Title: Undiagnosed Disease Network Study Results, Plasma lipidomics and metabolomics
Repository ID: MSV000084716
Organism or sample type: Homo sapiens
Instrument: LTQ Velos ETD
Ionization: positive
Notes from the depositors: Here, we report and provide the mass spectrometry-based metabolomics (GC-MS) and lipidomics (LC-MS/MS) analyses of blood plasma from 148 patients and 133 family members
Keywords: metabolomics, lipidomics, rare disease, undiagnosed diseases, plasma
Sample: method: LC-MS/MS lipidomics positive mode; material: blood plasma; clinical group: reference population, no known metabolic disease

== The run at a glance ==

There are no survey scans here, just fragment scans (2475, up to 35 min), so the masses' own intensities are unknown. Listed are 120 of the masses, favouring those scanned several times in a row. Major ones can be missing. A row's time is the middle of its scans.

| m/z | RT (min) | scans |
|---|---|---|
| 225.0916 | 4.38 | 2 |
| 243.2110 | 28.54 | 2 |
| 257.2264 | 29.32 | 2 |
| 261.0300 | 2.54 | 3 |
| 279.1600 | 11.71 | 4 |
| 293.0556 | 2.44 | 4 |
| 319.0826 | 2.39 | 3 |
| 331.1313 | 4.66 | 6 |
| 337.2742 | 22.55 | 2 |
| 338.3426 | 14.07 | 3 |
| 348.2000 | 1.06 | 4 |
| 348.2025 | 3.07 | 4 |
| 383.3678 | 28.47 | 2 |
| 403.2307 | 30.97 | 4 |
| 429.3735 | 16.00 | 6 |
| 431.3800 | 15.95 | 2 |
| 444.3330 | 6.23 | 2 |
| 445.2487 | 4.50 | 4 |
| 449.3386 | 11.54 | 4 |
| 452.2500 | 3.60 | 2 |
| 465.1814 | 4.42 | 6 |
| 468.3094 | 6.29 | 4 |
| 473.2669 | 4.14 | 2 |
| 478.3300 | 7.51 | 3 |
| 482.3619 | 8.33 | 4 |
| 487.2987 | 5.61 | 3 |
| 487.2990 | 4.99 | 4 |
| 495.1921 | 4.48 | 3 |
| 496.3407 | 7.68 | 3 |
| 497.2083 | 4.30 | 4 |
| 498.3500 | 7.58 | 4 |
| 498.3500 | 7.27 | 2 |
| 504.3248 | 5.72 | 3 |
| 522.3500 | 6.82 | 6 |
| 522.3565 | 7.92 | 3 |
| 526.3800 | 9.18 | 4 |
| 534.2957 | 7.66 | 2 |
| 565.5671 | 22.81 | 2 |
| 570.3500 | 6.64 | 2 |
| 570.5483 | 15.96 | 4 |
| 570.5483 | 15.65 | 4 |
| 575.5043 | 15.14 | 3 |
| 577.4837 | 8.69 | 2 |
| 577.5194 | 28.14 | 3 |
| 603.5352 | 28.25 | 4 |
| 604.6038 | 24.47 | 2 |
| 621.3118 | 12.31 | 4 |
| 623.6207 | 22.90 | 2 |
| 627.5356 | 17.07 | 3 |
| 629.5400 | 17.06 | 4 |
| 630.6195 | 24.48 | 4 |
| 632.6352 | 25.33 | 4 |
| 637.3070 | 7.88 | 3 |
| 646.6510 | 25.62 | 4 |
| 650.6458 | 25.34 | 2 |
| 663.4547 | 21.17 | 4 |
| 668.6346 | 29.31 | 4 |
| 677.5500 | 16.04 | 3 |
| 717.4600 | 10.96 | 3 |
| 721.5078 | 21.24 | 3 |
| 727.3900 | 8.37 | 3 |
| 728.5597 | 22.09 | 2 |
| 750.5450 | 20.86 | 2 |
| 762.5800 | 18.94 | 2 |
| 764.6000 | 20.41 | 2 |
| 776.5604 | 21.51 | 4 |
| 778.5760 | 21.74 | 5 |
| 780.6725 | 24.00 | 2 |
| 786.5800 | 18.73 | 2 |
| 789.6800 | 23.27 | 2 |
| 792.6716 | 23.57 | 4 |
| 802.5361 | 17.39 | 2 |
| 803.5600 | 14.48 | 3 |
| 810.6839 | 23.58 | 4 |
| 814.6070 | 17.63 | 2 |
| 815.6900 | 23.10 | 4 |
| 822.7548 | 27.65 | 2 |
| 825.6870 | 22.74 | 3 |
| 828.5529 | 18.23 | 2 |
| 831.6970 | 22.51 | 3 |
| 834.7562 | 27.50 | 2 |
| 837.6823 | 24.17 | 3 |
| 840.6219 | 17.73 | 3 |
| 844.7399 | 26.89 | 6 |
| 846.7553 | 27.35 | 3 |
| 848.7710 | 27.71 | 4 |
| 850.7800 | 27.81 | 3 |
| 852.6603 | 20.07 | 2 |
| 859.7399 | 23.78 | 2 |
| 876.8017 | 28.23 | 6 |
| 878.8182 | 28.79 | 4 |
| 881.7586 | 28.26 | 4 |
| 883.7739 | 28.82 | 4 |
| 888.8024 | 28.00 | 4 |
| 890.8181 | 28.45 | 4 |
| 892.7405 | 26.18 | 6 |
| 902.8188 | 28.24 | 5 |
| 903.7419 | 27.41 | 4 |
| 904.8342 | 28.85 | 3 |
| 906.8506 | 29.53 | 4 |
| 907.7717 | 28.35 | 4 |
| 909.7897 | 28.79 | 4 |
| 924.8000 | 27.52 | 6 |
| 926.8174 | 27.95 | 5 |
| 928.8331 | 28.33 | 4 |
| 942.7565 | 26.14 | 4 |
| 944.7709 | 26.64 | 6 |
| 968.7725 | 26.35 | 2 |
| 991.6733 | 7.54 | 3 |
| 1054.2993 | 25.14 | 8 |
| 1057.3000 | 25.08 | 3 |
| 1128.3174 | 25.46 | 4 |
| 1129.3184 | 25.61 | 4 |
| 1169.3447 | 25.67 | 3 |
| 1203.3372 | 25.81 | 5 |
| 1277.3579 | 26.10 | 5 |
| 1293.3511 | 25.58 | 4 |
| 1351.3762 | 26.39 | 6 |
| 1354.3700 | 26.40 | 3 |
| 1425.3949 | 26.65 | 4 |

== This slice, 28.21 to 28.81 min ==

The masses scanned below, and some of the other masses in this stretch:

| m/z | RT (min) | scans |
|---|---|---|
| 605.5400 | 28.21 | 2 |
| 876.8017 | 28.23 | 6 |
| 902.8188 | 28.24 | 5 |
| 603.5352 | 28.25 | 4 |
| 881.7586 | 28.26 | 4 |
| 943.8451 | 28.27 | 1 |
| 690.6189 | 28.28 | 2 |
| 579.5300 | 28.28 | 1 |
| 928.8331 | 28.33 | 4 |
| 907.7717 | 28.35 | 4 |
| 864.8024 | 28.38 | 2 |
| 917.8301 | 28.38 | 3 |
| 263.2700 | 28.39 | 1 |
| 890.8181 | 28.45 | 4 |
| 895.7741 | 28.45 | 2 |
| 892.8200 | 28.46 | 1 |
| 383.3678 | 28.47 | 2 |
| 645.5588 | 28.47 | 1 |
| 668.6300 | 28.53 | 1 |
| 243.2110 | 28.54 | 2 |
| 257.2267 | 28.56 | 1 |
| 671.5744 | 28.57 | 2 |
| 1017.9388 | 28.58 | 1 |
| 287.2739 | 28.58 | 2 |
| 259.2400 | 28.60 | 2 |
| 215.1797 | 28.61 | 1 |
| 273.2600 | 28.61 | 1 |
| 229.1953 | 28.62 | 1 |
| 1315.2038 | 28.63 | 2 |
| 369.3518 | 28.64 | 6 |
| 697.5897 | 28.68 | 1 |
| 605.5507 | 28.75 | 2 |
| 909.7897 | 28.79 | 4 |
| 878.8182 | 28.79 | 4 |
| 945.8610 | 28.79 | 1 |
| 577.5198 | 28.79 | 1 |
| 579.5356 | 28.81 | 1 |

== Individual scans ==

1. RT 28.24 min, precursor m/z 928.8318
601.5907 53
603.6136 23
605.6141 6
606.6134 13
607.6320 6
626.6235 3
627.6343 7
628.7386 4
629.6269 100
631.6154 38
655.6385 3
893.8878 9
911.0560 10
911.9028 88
Ion C59H110NO6+, likely [M+NH4]+ of C59H106O6; structure open.

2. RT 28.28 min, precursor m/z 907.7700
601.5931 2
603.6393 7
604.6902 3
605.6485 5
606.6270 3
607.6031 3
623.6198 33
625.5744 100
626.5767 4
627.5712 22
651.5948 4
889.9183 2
Composition C57H104NaO6+; not identified further. This scan alone may not settle the call.

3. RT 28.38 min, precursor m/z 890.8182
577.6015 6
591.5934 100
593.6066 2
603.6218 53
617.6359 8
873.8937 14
Composition C56H108NO6+; not identified further. This scan alone may not settle the call.

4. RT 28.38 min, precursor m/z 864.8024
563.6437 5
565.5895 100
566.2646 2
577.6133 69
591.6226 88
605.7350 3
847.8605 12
Composition C54H106NO6+; not identified further. This scan alone may not settle the call.

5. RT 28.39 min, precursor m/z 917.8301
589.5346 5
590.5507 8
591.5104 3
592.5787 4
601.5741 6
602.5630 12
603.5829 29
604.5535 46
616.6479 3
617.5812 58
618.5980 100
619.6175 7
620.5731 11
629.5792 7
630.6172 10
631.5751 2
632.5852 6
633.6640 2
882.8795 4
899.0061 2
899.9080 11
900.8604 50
Best ion formula, uncertain: C57H109N2O6+. This ion alone may not settle the call.
Peak assignments: 590.5507 C38H72NO3+ | 603.5829 C39H75N2O2+ | 604.5535 C35H74NO6+ | 619.6175 C40H79N2O2+ | 632.5852 C37H78NO6+

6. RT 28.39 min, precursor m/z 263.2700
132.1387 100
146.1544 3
Best ion formula, uncertain: C14H35N2O2+.
Peak assignments: 132.1387 C7H18NO+

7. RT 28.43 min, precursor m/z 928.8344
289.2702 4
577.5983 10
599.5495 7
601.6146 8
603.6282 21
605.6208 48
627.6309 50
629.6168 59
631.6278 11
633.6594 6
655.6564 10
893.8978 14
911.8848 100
Best ion formula, uncertain: C59H110NO6+.

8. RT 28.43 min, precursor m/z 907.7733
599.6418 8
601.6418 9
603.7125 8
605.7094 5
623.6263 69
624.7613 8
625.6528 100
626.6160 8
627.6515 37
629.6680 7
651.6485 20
Composition C57H104NaO6+; not identified further. This scan alone may not settle the call.

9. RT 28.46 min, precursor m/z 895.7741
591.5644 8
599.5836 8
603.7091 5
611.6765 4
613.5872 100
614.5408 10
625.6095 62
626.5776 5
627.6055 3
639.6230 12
Composition C56H104NaO6+; not identified further. This scan alone may not settle the call.

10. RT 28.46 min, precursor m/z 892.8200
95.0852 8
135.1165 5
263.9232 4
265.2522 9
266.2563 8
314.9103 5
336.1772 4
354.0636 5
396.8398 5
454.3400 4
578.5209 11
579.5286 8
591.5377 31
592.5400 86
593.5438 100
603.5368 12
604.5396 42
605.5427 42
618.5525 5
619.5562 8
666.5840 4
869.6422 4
Small ions: 135.1165 C10H15+, 95.0852 C7H11+. No confident formula. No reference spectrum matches.

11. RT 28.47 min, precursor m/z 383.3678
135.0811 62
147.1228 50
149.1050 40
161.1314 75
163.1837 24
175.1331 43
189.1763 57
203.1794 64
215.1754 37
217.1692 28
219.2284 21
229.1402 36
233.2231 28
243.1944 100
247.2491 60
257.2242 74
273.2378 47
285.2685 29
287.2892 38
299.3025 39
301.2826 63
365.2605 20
Composition C28H47+; not identified further. This scan alone may not settle the call. Much of the strong signal is not assigned to this ion.

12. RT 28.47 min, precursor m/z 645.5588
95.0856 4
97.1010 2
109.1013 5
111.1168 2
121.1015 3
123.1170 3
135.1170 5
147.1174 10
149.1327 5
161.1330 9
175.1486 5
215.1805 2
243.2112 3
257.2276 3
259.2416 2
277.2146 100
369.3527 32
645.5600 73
Tentatively the lipid CE 16:1 (C43H74O2, [M+Na]+).
Peak assignments: 109.1013 C8H13+ | 135.1170 C10H15+ | 147.1174 C11H15+ | 149.1327 C11H17+ | 161.1330 C12H17+ | 175.1486 C13H19+ | 277.2146 C16H30NaO2+ | 369.3527 C27H45+ | 645.5600 precursor

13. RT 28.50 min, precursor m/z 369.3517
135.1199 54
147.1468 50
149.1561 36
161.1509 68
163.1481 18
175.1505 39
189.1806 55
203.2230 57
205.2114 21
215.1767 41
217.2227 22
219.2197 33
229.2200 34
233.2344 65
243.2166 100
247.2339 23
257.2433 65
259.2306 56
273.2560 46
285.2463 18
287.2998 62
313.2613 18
Composition C27H45+; not identified further. This scan alone may not settle the call. Much of the strong signal is not assigned to this ion.

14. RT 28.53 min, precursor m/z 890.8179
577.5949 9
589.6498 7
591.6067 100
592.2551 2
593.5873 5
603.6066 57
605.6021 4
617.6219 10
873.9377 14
Best ion formula, uncertain: C56H108NO6+.
Peak assignments: 577.5949 C39H77O2+ | 591.6067 C40H79O2+ | 593.5873 C39H77O3+ | 603.6066 C41H79O2+

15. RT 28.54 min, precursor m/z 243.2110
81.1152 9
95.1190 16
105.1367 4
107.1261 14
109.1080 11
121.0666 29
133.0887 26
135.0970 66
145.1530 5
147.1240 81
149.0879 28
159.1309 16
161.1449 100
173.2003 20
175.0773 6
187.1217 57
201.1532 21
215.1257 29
Composition C18H27+; not identified further. This scan alone may not settle the call. Much of the strong signal is not assigned to this ion.

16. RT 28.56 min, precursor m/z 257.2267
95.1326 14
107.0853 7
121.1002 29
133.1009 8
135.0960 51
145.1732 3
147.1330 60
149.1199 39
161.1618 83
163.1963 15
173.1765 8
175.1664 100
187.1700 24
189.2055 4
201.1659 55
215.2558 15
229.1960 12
Composition C19H29+; not identified further. This scan alone may not settle the call. Much of the strong signal is not assigned to this ion.

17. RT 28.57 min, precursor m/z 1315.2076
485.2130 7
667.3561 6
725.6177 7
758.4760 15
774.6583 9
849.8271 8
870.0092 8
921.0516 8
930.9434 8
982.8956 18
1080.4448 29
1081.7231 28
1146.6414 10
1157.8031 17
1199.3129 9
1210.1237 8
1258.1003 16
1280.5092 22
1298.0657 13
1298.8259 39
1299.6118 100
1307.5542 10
Best ion formula, uncertain: C90H156NO4+. This ion alone may not settle the call. Much of the strong signal is not assigned to this ion.

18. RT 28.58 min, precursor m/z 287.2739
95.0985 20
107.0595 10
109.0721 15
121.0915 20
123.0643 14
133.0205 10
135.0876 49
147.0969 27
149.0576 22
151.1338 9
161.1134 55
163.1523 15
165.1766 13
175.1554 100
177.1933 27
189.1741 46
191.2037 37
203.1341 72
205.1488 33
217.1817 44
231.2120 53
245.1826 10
Composition C21H35+; not identified further. This scan alone may not settle the call. Much of the strong signal is not assigned to this ion.

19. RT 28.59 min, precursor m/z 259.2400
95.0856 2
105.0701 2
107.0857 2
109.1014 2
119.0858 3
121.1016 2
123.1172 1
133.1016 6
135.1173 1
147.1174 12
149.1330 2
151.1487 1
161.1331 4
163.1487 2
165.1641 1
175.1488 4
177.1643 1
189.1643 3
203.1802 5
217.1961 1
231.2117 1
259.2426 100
Small ions: 151.1487 C11H19+, 123.1172 C9H15+, 109.1014 C8H13+, 95.0856 C7H11+. No confident formula. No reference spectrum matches.

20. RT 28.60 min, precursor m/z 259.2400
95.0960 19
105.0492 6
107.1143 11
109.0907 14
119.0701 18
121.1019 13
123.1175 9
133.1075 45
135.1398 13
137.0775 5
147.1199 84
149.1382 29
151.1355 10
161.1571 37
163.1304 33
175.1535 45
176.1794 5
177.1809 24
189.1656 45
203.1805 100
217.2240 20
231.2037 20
Small ions: 123.1175 C9H15+. No confident formula. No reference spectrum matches.

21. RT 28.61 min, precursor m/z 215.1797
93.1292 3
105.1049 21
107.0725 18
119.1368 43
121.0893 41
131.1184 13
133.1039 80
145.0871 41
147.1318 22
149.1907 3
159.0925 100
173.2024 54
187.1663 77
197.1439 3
No confident formula. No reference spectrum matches.

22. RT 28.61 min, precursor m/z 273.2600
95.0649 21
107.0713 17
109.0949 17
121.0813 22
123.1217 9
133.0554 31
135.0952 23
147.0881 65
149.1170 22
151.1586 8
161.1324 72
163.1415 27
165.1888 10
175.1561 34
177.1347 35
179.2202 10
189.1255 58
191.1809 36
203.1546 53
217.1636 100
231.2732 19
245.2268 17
No confident formula. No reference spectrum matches.

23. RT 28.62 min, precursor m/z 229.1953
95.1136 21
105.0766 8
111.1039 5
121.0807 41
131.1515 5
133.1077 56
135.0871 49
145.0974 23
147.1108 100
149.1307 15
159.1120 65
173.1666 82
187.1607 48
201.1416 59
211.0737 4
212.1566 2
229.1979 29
Best ion formula, uncertain: C17H25+. The call may need more than this one scan. Much of the strong signal is not assigned to this ion.

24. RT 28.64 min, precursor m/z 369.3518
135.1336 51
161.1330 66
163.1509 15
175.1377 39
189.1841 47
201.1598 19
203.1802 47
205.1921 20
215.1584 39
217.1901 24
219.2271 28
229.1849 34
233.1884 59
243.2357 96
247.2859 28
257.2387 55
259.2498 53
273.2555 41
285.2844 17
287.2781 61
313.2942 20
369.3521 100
Best ion formula, uncertain: C27H45+. This scan alone may not settle the call. Much of the strong signal is not assigned to this ion.

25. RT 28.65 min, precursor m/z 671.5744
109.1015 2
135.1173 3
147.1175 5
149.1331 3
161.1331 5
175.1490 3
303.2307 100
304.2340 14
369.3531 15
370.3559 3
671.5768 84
Tentatively the lipid CE 18:2 (C45H76O2, [M+Na]+).
Peak assignments: 147.1175 C11H15+ | 161.1331 C12H17+ | 303.2307 C18H32NaO2+ | 369.3531 C27H45+ | 671.5768 precursor

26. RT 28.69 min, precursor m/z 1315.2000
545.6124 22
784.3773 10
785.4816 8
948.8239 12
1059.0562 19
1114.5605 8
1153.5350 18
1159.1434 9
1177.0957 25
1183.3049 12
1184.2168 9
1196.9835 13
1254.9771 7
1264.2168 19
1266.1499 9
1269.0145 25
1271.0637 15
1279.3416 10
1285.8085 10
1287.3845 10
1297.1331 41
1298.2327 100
Best ion formula, uncertain: C90H156NO4+. This ion alone may not settle the call.

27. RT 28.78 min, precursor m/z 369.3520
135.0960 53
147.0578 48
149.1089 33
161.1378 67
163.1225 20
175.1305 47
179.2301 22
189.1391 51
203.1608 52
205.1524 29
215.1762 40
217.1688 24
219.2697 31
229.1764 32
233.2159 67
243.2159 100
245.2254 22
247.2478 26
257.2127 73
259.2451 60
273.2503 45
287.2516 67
Best ion formula, uncertain: C27H45+. This scan alone may not settle the call. Much of the strong signal is not assigned to this ion.

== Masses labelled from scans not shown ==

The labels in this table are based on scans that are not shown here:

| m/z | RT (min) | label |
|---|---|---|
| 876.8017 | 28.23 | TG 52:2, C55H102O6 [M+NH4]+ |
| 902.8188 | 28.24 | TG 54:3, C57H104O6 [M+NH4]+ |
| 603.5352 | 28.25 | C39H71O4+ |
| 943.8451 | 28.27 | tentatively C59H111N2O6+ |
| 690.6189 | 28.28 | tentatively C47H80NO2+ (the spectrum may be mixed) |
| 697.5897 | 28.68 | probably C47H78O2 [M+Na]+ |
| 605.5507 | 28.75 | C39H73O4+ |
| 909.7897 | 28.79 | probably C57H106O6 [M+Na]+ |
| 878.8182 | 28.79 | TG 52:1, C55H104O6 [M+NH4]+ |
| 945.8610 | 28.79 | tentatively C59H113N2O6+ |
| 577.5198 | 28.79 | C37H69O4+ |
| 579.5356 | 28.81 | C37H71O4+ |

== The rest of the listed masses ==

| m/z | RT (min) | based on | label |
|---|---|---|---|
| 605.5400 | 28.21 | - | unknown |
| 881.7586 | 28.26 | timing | probably [M+Na]+ of the molecule that gives 876.8017 (TG 52:2) |
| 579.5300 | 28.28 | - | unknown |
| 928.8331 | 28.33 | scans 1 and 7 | probably C59H106O6 [M+NH4]+ |
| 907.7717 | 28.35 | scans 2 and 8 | probably C57H104NaO6+ |
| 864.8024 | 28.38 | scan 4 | probably C54H106NO6+ |
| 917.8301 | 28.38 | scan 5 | tentatively C57H109N2O6+ |
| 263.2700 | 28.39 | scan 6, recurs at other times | tentatively C14H35N2O2+ (perhaps background, or a peak's tail) |
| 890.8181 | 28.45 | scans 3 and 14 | probably C56H108NO6+ |
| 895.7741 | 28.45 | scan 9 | probably C56H104NaO6+ |
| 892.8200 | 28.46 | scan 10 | unknown |
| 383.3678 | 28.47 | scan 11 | probably C28H47+ (the spectrum may be mixed) |
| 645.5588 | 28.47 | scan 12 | tentatively CE 16:1, C43H74O2 [M+Na]+ |
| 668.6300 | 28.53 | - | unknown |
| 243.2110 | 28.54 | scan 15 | probably C18H27+ (the spectrum may be mixed) |
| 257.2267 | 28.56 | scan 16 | probably C19H29+ (the spectrum may be mixed) |
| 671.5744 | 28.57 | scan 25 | tentatively CE 18:2, C45H76O2 [M+Na]+ |
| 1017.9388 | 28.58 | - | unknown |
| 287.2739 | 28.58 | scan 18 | probably C21H35+ (the spectrum may be mixed) |
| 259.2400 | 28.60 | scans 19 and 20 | unknown |
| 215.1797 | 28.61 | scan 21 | unknown |
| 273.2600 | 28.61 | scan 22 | unknown |
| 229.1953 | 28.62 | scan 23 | tentatively C17H25+ (the spectrum may be mixed) |
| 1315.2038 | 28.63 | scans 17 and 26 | tentatively C90H156NO4+ (the spectrum may be mixed) |
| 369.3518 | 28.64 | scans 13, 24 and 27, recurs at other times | probably C27H45+ (the spectrum may be mixed) (perhaps background, or a peak's tail) |

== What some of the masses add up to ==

- At 28.23 min, 2 masses probably come from one molecule, TG 52:2 (C55H102O6): 876.8017 [M+NH4]+ and 881.7586 [M+Na]+.